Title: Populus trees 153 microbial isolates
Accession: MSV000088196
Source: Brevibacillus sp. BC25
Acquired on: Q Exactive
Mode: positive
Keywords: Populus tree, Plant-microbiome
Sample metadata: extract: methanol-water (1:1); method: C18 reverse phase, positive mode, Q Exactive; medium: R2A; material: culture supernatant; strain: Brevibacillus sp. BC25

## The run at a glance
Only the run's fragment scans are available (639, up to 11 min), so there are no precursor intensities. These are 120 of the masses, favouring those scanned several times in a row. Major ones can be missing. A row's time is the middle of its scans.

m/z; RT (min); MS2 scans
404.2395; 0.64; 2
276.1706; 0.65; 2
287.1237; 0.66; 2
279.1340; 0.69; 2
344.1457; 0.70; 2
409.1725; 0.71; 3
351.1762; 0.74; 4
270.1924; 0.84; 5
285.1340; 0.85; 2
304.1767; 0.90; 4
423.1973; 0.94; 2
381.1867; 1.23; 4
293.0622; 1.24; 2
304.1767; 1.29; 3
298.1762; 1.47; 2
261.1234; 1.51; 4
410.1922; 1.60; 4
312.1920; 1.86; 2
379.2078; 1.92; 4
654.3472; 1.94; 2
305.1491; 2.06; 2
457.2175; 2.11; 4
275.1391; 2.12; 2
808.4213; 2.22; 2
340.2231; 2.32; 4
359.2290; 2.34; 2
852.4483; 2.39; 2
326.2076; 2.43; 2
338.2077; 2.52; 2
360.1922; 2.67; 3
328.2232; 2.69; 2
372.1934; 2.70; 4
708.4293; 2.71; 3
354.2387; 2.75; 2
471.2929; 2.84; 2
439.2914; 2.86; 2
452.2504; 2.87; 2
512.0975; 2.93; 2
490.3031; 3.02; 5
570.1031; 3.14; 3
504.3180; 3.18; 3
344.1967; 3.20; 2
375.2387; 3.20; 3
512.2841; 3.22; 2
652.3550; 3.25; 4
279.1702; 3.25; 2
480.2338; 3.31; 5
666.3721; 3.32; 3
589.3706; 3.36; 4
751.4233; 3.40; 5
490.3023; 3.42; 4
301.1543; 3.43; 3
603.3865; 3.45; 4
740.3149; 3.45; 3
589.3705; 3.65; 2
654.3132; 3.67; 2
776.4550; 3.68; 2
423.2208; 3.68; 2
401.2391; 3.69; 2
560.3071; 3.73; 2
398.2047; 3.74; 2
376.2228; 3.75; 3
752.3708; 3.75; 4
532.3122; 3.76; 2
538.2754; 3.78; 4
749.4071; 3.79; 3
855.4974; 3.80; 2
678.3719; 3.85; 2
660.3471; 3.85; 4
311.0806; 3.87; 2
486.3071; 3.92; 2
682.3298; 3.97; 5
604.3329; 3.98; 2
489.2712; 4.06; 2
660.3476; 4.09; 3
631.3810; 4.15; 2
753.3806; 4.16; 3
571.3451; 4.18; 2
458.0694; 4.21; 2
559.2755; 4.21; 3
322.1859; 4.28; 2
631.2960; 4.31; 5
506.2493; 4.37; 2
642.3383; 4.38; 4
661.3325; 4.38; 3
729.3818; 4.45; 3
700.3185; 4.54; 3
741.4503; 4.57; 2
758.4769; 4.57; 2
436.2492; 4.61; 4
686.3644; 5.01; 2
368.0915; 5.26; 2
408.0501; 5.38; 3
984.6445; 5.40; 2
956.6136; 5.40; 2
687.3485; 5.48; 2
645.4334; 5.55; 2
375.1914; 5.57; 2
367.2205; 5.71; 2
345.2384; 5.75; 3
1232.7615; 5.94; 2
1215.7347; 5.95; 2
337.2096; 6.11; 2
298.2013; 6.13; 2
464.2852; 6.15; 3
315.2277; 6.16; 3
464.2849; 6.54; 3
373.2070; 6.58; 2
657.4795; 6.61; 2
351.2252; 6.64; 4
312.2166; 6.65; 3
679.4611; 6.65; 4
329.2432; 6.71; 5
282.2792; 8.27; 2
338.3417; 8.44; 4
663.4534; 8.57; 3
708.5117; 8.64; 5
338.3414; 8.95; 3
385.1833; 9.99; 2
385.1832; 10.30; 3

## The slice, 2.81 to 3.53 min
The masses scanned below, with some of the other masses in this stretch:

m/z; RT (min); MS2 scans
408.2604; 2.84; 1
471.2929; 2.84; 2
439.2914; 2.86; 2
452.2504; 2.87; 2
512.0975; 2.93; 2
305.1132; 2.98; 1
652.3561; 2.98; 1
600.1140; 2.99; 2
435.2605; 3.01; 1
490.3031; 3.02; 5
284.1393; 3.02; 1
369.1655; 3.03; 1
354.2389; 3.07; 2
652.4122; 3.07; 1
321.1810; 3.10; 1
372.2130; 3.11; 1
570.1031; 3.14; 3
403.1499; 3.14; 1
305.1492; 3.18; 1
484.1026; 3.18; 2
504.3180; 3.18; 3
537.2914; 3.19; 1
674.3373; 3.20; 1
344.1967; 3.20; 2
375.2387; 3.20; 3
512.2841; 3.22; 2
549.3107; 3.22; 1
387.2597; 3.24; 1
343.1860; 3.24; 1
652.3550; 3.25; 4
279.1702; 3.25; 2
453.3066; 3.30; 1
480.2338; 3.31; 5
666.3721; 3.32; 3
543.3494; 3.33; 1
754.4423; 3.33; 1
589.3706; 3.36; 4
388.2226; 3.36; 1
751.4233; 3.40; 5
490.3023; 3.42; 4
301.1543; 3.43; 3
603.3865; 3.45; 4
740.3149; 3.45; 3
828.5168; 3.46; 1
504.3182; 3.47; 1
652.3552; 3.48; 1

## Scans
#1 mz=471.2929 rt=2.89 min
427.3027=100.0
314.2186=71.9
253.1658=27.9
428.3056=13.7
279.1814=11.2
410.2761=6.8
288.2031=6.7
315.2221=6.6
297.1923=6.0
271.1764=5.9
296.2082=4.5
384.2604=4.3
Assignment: Precursor loses CO2 to 427.3027. Formula: undetermined. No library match.

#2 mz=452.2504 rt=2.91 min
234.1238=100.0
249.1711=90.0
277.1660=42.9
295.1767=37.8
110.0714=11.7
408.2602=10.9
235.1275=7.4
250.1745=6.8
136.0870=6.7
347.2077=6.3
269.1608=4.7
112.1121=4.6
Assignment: Tentative composition C21H34N5O6+. Confidence 0.60.
Peak assignments:
- 110.0714 C5H8N3+
- 112.1121 C7H14N+
- 136.0870 C7H10N3+
- 234.1238 C12H16N3O2+
- 249.1711 C13H21N4O+
- 269.1608 C12H21N4O3+
- 277.1660 C14H21N4O2+
- 295.1767 C14H23N4O3+
- 347.2077 C18H27N4O3+
- 408.2602 C20H34N5O4+ (CO2 lost)

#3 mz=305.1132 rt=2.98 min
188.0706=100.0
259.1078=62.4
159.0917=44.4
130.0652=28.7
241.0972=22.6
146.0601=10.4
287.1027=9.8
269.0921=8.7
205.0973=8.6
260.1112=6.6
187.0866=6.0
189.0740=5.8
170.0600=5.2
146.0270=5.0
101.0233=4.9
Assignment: [M+H]+, C15H16N2O5, O=C(O)CCC(=O)NC(Cc1c[nH]c2ccccc12)C(=O)O, 2-(3-carboxypropanoylamino)-3-indol-3-ylpropanoic acid [level 2].
Peak assignments:
- 101.0233 C4H5O3+ (*C(=O)CCC(=O)O)
- 130.0652 C9H8N+ indolylmethyl (quinolinium)
- 146.0601 C9H8NO+
- 159.0917 C10H11N2+ tryptophan immonium
- 170.0600 C11H8NO+
- 187.0866 C11H11N2O+
- 188.0706 C11H10NO2+ (*C(Cc1c[nH]c2ccccc12)C(=O)O)
- 205.0973 C11H13N2O2+ (*NC(Cc1c[nH]c2ccccc12)C(=O)O)
- 241.0972 C14H13N2O2+ (CH2O2 + H2O lost)
- 259.1078 C14H15N2O3+ (CH2O2 lost)
- 269.0921 C15H13N2O3+ (2 H2O lost)
- 287.1027 C15H15N2O4+ (H2O lost)

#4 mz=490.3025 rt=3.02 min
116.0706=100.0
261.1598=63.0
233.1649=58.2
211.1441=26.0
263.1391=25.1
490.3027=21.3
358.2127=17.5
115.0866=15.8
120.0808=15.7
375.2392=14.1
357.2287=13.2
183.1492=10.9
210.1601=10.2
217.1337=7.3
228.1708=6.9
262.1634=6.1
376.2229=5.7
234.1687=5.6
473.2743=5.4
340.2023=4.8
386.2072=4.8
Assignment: C25H40N5O5+; most likely C25H39N5O5 as [M+H]+. No structure assigned. Confidence 1.00. Likely class: Polypeptides.
Peak assignments:
- 115.0866 C5H11N2O+
- 116.0706 C5H10NO2+
- 120.0808 C8H10N+
- 183.1492 C10H19N2O+
- 210.1601 C11H20N3O+
- 211.1441 C11H19N2O2+
- 217.1337 C13H17N2O+
- 228.1708 C11H22N3O2+
- 233.1649 C14H21N2O+
- 261.1598 C15H21N2O2+
- 263.1391 C14H19N2O3+
- 340.2023 C20H26N3O2+
- 357.2287 C20H29N4O2+
- 358.2127 C20H28N3O3+
- 375.2392 C20H31N4O3+
- 376.2229 C20H30N3O4+
- 386.2072 C21H28N3O4+
- 490.3027 precursor

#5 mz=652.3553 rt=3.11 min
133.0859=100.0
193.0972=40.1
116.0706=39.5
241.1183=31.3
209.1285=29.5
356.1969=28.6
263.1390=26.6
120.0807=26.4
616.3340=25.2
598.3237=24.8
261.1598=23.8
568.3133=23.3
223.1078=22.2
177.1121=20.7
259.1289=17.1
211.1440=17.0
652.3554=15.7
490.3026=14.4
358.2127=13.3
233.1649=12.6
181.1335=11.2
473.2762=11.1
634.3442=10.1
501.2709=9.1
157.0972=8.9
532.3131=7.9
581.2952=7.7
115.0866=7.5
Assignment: Tentative composition C31H50N5O10+. Confidence 0.72.
Peak assignments:
- 115.0866 C5H11N2O+
- 116.0706 C5H10NO2+
- 120.0807 C8H10N+
- 133.0859 C6H13O3+
- 157.0972 C7H13N2O2+
- 177.1121 C8H17O4+
- 181.1335 C10H17N2O+
- 193.0972 C10H13N2O2+
- 209.1285 C11H17N2O2+
- 211.1440 C11H19N2O2+
- 223.1078 C11H15N2O3+
- 233.1649 C14H21N2O+
- 241.1183 C11H17N2O4+
- 259.1289 C11H19N2O5+
- 261.1598 C15H21N2O2+
- 263.1390 C14H19N2O3+
- 356.1969 C20H26N3O3+
- 358.2127 C20H28N3O3+
- 490.3026 C25H40N5O5+
- 598.3237 C31H44N5O7+ (3 H2O lost)
- 616.3340 C31H46N5O8+ (2 H2O lost)
- 634.3442 C31H48N5O9+ (H2O lost)
- 652.3554 precursor

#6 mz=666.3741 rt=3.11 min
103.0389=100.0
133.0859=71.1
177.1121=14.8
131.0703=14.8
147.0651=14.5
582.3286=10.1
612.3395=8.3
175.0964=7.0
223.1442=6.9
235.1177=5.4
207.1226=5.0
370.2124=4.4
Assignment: Small ions: 133.0859 C6H13O3+, 131.0703 C6H11O3+, 103.0389 C4H7O3+. Possible markers: 133.0859 (polyethylene glycol unit). Tentative formulas, best first: C37H52N3O8+ 0.10. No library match.

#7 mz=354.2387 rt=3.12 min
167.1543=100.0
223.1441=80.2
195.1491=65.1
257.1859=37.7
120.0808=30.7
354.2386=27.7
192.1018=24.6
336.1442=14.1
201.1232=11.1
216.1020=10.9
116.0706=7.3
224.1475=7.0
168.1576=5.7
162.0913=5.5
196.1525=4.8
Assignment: C18H32N3O4+; most likely C18H31N3O4 as [M+H]+. No structure assigned. Confidence 0.89. Likely class: Carboxylic acids and derivatives.
Peak assignments:
- 116.0706 C5H10NO2+
- 120.0808 C8H10N+
- 162.0913 C10H12NO+
- 167.1543 C10H19N2+
- 192.1018 C11H14NO2+
- 195.1491 C11H19N2O+
- 201.1232 C9H17N2O3+
- 223.1441 C12H19N2O2+
- 257.1859 C13H25N2O3+ (C5H7NO lost)
- 354.2386 precursor

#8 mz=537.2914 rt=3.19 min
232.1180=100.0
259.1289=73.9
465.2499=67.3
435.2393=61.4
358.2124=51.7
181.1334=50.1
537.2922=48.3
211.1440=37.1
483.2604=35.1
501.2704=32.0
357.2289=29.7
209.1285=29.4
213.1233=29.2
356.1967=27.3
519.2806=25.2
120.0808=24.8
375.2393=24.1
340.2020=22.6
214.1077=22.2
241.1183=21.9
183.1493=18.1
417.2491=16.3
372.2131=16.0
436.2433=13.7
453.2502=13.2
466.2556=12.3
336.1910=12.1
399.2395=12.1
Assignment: C26H41N4O8+; most likely C26H40N4O8 as [M+H]+. No structure assigned. Confidence 0.96. Likely class: Carboxylic acids and derivatives.
Peak assignments:
- 120.0808 C8H10N+
- 181.1334 C10H17N2O+
- 183.1493 C10H19N2O+
- 209.1285 C11H17N2O2+
- 211.1440 C11H19N2O2+
- 213.1233 C10H17N2O3+
- 214.1077 C10H16NO4+
- 232.1180 C10H18NO5+
- 241.1183 C11H17N2O4+
- 259.1289 C11H19N2O5+
- 336.1910 C17H26N3O4+
- 340.2020 C20H26N3O2+
- 356.1967 C20H26N3O3+
- 357.2289 C20H29N4O2+
- 358.2124 C20H28N3O3+
- 372.2131 C17H30N3O6+
- 375.2393 C20H31N4O3+
- 483.2604 C26H35N4O5+ (3 H2O lost)
- 501.2704 C26H37N4O6+ (2 H2O lost)
- 519.2806 C26H39N4O7+ (H2O lost)
- 537.2922 precursor

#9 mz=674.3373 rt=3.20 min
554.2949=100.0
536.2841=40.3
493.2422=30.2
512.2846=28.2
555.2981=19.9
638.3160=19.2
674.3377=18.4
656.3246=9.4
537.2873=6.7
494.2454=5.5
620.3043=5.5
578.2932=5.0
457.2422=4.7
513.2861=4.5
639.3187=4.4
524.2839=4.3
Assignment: C31H49N5NaO10+; most likely C31H49N5O10 as [M+Na]+. No structure assigned. This ion alone may not settle the call. Confidence 0.91.
Peak assignments:
- 512.2846 C25H39N5NaO5+
- 656.3246 C31H47N5NaO9+ (H2O lost)
- 674.3377 precursor

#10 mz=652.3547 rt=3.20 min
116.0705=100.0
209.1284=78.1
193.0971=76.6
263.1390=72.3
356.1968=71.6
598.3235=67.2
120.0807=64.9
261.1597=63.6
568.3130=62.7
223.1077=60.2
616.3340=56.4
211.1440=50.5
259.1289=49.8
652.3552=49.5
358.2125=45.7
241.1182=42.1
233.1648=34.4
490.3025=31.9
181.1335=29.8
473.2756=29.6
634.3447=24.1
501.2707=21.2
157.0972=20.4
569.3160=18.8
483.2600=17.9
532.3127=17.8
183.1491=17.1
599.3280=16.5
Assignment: Comes out with scan 9, and the two masses fit one molecule, C31H49N5O10, as [M+Na]+ there and [M+H]+ here. That would make the ion C31H50N5O10+.
Peak assignments:
- 116.0705 C5H10NO2+
- 120.0807 C8H10N+
- 157.0972 C7H13N2O2+
- 181.1335 C10H17N2O+
- 183.1491 C10H19N2O+
- 193.0971 C10H13N2O2+
- 209.1284 C11H17N2O2+
- 211.1440 C11H19N2O2+
- 223.1077 C11H15N2O3+
- 233.1648 C14H21N2O+
- 241.1182 C11H17N2O4+
- 259.1289 C11H19N2O5+
- 261.1597 C15H21N2O2+
- 263.1390 C14H19N2O3+
- 356.1968 C20H26N3O3+
- 358.2125 C20H28N3O3+
- 483.2600 C25H39O9+
- 490.3025 C25H40N5O5+
- 598.3235 C31H44N5O7+ (3 H2O lost)
- 616.3340 C31H46N5O8+ (2 H2O lost)
- 634.3447 C31H48N5O9+ (H2O lost)
- 652.3552 precursor

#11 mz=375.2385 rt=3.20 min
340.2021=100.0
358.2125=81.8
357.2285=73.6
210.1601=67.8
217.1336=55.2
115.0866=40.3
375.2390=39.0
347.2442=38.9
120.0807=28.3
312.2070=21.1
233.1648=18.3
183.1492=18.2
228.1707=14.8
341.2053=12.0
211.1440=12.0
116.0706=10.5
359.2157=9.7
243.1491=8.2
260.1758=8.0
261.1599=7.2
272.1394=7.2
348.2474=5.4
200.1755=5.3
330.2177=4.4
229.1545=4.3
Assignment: Ion formula C20H31N4O3+; adduct and structure open. Confidence 1.00.
Peak assignments:
- 115.0866 C5H11N2O+
- 116.0706 C5H10NO2+
- 120.0807 C8H10N+
- 183.1492 C10H19N2O+
- 200.1755 C10H22N3O+
- 210.1601 C11H20N3O+
- 211.1440 C11H19N2O2+
- 217.1336 C13H17N2O+
- 228.1707 C11H22N3O2+
- 229.1545 C11H21N2O3+
- 233.1648 C14H21N2O+
- 243.1491 C15H19N2O+
- 260.1758 C15H22N3O+
- 261.1599 C15H21N2O2+
- 272.1394 C15H18N3O2+
- 312.2070 C19H26N3O+ (CH5NO2 lost)
- 330.2177 C19H28N3O2+ (CH3NO lost)
- 340.2021 C20H26N3O2+ (H2O + NH3 lost)
- 347.2442 C19H31N4O2+ (CO lost)
- 357.2285 C20H29N4O2+ (H2O lost)
- 358.2125 C20H28N3O3+ (NH3 lost)
- 375.2390 precursor

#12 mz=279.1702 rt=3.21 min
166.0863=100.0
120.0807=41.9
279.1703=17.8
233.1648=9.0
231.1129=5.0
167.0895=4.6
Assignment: Tentatively H-Leu-Phe-OH, CC(C)CC(N)C(=O)NC(Cc1ccccc1)C(=O)O or a related isomer (C15H22N2O3, [M+H]+). Confidence 0.58. Likely class: Carboxylic acids and derivatives.
Peak assignments:
- 120.0807 C8H10N+
- 166.0863 C9H12NO2+
- 231.1129 C13H15N2O2+
- 233.1648 C14H21N2O+ (CH2O2 lost)
- 279.1703 precursor

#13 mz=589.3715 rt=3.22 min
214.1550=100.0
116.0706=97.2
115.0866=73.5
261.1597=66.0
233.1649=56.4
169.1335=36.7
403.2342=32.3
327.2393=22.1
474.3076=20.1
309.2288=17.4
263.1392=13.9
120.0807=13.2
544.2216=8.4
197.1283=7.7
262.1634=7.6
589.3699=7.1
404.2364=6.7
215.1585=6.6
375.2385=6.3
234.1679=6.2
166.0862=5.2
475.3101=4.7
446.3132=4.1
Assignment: Tentatively CC(C)CC(NC(=O)C(CCCN)NC(=O)C(N)C(C)C)C(=O)NC(Cc1ccccc1)C(=O)N1CCCC1C(=O)O or a related isomer (C30H48N6O6, [M+H]+). Confidence 0.52. Likely class: Polypeptides.
Chance of each structure for C30H48N6O6 [M+H]+:
- CC(C)CC(NC(=O)C(CCCN)NC(=O)C(N)C(C)C)C(=O)NC(Cc1ccccc1)C(=O)N1CCCC1C(=O)O (0.16)
- other (0.84)
Peak assignments:
- 115.0866 C5H11N2O+
- 116.0706 C5H10NO2+
- 120.0807 C8H10N+
- 166.0862 C9H12NO2+
- 169.1335 C9H17N2O+
- 197.1283 C10H17N2O2+
- 214.1550 C10H20N3O2+
- 233.1649 C14H21N2O+
- 261.1597 C15H21N2O2+
- 263.1392 C14H19N2O3+
- 309.2288 C16H29N4O2+
- 327.2393 C16H31N4O3+
- 375.2385 C20H31N4O3+
- 403.2342 C21H31N4O4+
- 446.3132 C24H40N5O3+
- 474.3076 C25H40N5O4+
- 589.3699 precursor

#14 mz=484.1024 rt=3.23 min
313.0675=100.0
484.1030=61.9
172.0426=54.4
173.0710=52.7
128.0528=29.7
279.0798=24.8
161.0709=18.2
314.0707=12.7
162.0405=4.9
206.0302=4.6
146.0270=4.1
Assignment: C20H26N3O5S3+; most likely C20H25N3O5S3 as [M+H]+. No structure assigned. Confidence 0.86.
Peak assignments:
- 128.0528 C6H10NS+
- 146.0270 C5H8NO2S+
- 161.0709 C9H9N2O+
- 172.0426 C7H10NO2S+
- 173.0710 C10H9N2O+
- 206.0302 C7H12NO2S2+
- 279.0798 C13H15N2O3S+
- 313.0675 C13H17N2O3S2+
- 484.1030 precursor

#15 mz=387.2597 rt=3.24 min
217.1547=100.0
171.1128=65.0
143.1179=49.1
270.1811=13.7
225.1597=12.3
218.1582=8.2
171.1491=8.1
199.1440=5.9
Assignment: C18H35N4O5+; most likely C18H34N4O5 as [M+H]+. No structure assigned. Confidence 0.97. Likely class: Polypeptides.
Chance of each structure for C18H34N4O5 [M+H]+:
- CC(N)C(=O)NC(C(=O)NC(C(=O)NC(C(=O)O)C(C)C)C(C)C)C(C)C (in silico) (0.16)
- other (0.84)
Peak assignments:
- 143.1179 C7H15N2O+
- 171.1128 C8H15N2O2+
- 171.1491 C9H19N2O+
- 199.1440 C10H19N2O2+
- 217.1547 C10H21N2O3+
- 225.1597 C12H21N2O2+
- 270.1811 C13H24N3O3+

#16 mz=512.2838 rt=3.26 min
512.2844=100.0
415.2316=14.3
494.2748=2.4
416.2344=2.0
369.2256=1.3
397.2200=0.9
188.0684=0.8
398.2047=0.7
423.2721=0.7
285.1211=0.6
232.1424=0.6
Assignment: C25H39N5NaO5+; most likely C25H39N5O5 as [M+Na]+. No structure assigned. This ion alone may not settle the call. Confidence 0.93.
Peak assignments:
- 188.0684 C9H11NNaO2+
- 232.1424 C11H19N3NaO+
- 285.1211 C14H18N2NaO3+
- 369.2256 C19H30N4NaO2+
- 397.2200 C20H30N4NaO3+
- 398.2047 C20H29N3NaO4+
- 415.2316 C20H32N4NaO4+ (C5H7NO lost)
- 423.2721 C23H36N4NaO2+ (C2H3NO3 lost)
- 494.2748 C25H37N5NaO4+ (H2O lost)
- 512.2844 precursor

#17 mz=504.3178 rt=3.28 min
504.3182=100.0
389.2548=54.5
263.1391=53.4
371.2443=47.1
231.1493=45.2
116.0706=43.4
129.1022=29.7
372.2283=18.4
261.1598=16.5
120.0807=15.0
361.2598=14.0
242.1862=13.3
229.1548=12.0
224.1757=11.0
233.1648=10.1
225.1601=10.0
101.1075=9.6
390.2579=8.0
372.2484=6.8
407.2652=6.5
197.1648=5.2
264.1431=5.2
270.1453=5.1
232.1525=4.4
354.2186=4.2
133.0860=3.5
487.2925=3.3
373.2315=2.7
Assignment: C26H42N5O5+; most likely C26H41N5O5 as [M+H]+. No structure assigned. Confidence 1.00.
Peak assignments:
- 101.1075 C5H13N2+
- 116.0706 C5H10NO2+
- 120.0807 C8H10N+
- 129.1022 C6H13N2O+
- 197.1648 C11H21N2O+
- 224.1757 C12H22N3O+
- 225.1601 C12H21N2O2+
- 229.1548 C11H21N2O3+
- 231.1493 C14H19N2O+
- 233.1648 C14H21N2O+
- 242.1862 C12H24N3O2+
- 261.1598 C15H21N2O2+
- 263.1391 C14H19N2O3+
- 270.1453 C12H20N3O4+
- 354.2186 C21H28N3O2+
- 361.2598 C20H33N4O2+
- 371.2443 C21H31N4O2+
- 372.2283 C21H30N3O3+
- 389.2548 C21H33N4O3+
- 407.2652 C21H35N4O4+ (C5H7NO lost)
- 487.2925 C26H39N4O5+ (NH3 lost)
- 504.3182 precursor

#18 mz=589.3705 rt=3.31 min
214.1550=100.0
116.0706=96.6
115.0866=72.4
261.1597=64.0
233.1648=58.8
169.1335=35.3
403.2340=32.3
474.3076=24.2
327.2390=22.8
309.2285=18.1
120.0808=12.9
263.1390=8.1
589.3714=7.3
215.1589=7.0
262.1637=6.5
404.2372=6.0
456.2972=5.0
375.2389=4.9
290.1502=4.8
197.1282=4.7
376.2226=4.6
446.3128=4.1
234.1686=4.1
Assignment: Tentatively CC(C)CC(NC(=O)C(CCCN)NC(=O)C(N)C(C)C)C(=O)NC(Cc1ccccc1)C(=O)N1CCCC1C(=O)O or a related isomer (C30H48N6O6, [M+H]+). Confidence 0.52. Likely class: Polypeptides.
Chance of each structure for C30H48N6O6 [M+H]+:
- CC(C)CC(NC(=O)C(CCCN)NC(=O)C(N)C(C)C)C(=O)NC(Cc1ccccc1)C(=O)N1CCCC1C(=O)O (0.16)
- other (0.84)
Peak assignments:
- 115.0866 C5H11N2O+
- 116.0706 C5H10NO2+
- 120.0808 C8H10N+
- 169.1335 C9H17N2O+
- 197.1282 C10H17N2O2+
- 214.1550 C10H20N3O2+
- 233.1648 C14H21N2O+
- 261.1597 C15H21N2O2+
- 263.1390 C14H19N2O3+
- 290.1502 C15H20N3O3+
- 327.2390 C16H31N4O3+
- 375.2389 C20H31N4O3+
- 376.2226 C20H30N3O4+
- 403.2340 C21H31N4O4+
- 446.3128 C24H40N5O3+
- 456.2972 C25H38N5O3+
- 474.3076 C25H40N5O4+
- 589.3714 precursor

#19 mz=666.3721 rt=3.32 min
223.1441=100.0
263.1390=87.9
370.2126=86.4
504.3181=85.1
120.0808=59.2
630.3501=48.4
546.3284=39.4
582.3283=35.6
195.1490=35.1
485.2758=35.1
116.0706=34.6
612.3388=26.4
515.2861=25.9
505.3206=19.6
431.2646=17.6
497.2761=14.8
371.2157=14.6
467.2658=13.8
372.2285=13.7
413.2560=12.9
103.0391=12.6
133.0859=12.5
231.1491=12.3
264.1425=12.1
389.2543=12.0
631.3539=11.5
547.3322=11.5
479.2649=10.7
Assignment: Precursor loses 2 H2O to 630.3501, C6H10O5 to 504.3181. Small ions: 133.0859 C6H13O3+, 120.0808 C8H10N+, 116.0706 C5H10NO2+, 103.0391 C4H7O3+. Possible markers: 120.0808 (phenylalanine immonium). Formula: undetermined. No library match.

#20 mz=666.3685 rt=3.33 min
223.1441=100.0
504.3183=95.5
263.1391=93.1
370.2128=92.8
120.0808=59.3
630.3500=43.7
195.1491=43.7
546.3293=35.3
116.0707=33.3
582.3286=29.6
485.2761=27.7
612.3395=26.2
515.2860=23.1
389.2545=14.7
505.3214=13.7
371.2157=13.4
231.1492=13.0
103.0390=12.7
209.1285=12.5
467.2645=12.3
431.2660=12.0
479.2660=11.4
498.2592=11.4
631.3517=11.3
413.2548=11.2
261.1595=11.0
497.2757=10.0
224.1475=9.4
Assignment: Small ions: 120.0808 C8H10N+, 116.0707 C5H10NO2+, 103.0390 C4H7O3+. Possible markers: 120.0808 (phenylalanine immonium). Formula: undetermined. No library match.

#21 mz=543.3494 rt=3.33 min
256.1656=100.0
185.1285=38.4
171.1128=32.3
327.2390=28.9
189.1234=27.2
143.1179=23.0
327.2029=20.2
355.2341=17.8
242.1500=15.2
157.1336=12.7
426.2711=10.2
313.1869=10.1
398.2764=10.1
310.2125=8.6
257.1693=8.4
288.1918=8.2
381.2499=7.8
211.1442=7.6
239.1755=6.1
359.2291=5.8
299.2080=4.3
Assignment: C25H47N6O7+; most likely C25H46N6O7 as [M+H]+. No structure assigned. Confidence 0.97. Likely class: Polypeptides.
Peak assignments:
- 143.1179 C7H15N2O+
- 157.1336 C8H17N2O+
- 171.1128 C8H15N2O2+
- 185.1285 C9H17N2O2+
- 189.1234 C8H17N2O3+
- 211.1442 C11H19N2O2+
- 239.1755 C13H23N2O2+
- 242.1500 C11H20N3O3+
- 256.1656 C12H22N3O3+
- 288.1918 C13H26N3O4+
- 299.2080 C14H27N4O3+
- 310.2125 C16H28N3O3+
- 313.1869 C14H25N4O4+
- 327.2029 C15H27N4O4+
- 327.2390 C16H31N4O3+
- 355.2341 C17H31N4O4+
- 359.2291 C16H31N4O5+
- 381.2499 C19H33N4O4+
- 398.2764 C19H36N5O4+
- 426.2711 C20H36N5O5+

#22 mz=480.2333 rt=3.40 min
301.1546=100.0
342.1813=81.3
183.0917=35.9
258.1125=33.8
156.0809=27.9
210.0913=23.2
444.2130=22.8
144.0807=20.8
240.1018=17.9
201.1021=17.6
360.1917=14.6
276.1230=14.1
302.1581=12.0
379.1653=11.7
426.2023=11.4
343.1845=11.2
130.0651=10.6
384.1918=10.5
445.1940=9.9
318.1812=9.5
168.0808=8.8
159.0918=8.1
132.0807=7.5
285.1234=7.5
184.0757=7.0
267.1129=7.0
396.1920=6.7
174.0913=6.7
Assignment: C23H34N3O8+; most likely C23H33N3O8 as [M+H]+. No structure assigned. Confidence 0.99.
Peak assignments:
- 130.0651 C9H8N+
- 132.0807 C9H10N+
- 144.0807 C10H10N+
- 156.0809 C11H10N+
- 159.0918 C10H11N2+
- 168.0808 C12H10N+
- 174.0913 C11H12NO+
- 183.0917 C12H11N2+
- 184.0757 C12H10NO+
- 201.1021 C12H13N2O+
- 210.0913 C14H12NO+
- 240.1018 C15H14NO2+
- 258.1125 C15H16NO3+
- 276.1230 C15H18NO4+
- 285.1234 C16H17N2O3+
- 301.1546 C17H21N2O3+
- 318.1812 C17H24N3O3+
- 342.1813 C19H24N3O3+
- 360.1917 C19H26N3O4+
- 379.1653 C22H23N2O4+
- 384.1918 C21H26N3O4+
- 396.1920 C22H26N3O4+
- 426.2023 C23H28N3O5+ (3 H2O lost)
- 444.2130 C23H30N3O6+ (2 H2O lost)

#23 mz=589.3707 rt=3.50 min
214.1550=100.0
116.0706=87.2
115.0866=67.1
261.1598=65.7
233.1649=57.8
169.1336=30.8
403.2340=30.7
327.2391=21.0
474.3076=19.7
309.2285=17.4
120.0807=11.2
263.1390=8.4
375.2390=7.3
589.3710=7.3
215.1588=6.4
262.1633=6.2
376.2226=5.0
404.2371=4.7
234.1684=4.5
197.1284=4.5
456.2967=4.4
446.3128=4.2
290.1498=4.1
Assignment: Tentatively CC(C)CC(NC(=O)C(CCCN)NC(=O)C(N)C(C)C)C(=O)NC(Cc1ccccc1)C(=O)N1CCCC1C(=O)O or a related isomer (C30H48N6O6, [M+H]+). Confidence 0.52. Likely class: Polypeptides.
Chance of each structure for C30H48N6O6 [M+H]+:
- CC(C)CC(NC(=O)C(CCCN)NC(=O)C(N)C(C)C)C(=O)NC(Cc1ccccc1)C(=O)N1CCCC1C(=O)O (0.16)
- other (0.84)
Peak assignments:
- 115.0866 C5H11N2O+
- 116.0706 C5H10NO2+
- 120.0807 C8H10N+
- 169.1336 C9H17N2O+
- 197.1284 C10H17N2O2+
- 214.1550 C10H20N3O2+
- 233.1649 C14H21N2O+
- 261.1598 C15H21N2O2+
- 263.1390 C14H19N2O3+
- 290.1498 C15H20N3O3+
- 327.2391 C16H31N4O3+
- 375.2390 C20H31N4O3+
- 376.2226 C20H30N3O4+
- 403.2340 C21H31N4O4+
- 446.3128 C24H40N5O3+
- 456.2967 C25H38N5O3+
- 474.3076 C25H40N5O4+
- 589.3710 precursor

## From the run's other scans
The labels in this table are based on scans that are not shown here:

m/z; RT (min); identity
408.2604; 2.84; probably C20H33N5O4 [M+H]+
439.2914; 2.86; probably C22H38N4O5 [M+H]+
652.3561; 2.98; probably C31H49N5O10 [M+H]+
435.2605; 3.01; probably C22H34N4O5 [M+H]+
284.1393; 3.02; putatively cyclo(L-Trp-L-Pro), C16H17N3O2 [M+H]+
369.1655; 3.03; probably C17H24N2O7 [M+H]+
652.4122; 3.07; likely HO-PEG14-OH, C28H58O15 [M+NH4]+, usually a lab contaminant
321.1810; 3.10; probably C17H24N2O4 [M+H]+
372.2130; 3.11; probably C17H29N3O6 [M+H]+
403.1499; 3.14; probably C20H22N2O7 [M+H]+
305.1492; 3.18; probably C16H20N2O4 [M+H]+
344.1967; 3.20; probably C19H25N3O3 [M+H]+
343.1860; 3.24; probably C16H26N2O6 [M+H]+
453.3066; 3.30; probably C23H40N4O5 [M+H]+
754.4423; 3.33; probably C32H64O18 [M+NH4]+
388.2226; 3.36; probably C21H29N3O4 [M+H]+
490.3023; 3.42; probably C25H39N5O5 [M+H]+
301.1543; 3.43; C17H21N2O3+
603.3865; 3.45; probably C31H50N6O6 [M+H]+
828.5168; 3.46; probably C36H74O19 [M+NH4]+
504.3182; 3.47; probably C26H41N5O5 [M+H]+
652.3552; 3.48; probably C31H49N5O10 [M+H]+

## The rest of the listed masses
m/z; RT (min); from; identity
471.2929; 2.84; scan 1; no label
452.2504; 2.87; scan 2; tentatively C21H34N5O6+
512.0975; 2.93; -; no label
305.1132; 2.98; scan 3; putatively 2-(3-carboxypropanoylamino)-3-indol-3-ylpropanoic acid, C15H16N2O5 [M+H]+
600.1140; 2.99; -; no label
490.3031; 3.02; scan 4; probably C25H39N5O5 [M+H]+
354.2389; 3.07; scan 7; probably C18H31N3O4 [M+H]+
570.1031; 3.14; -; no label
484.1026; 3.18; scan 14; probably C20H25N3O5S3 [M+H]+
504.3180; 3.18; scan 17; probably C26H41N5O5 [M+H]+
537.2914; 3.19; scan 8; probably C26H40N4O8 [M+H]+
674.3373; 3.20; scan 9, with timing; probably [M+Na]+ of the molecule that gives 652.3550 (C31H49N5O10)
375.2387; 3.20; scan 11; C20H31N4O3+
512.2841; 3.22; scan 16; probably C25H39N5O5 [M+Na]+
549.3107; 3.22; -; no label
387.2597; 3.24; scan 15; probably C18H34N4O5 [M+H]+
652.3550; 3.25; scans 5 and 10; probably C31H49N5O10 [M+H]+
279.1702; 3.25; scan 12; tentatively H-Leu-Phe-OH or an isomer, C15H22N2O3 [M+H]+
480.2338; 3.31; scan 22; probably C23H33N3O8 [M+H]+
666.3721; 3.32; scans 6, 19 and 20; no label
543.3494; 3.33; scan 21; probably C25H46N6O7 [M+H]+
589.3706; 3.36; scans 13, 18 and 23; tentatively CC(C)CC(NC(=O)C(CCCN)NC(=O)C(N)C(C)C)C(=O)NC(Cc1ccccc1)C(=O)N1CCCC1C(=O)O or an isomer, C30H48N6O6 [M+H]+
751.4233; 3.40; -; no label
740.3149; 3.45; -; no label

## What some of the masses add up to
- At 3.25 min, 2 masses probably come from one molecule, C31H49N5O10: 652.3550 [M+H]+ and 674.3373 [M+Na]+.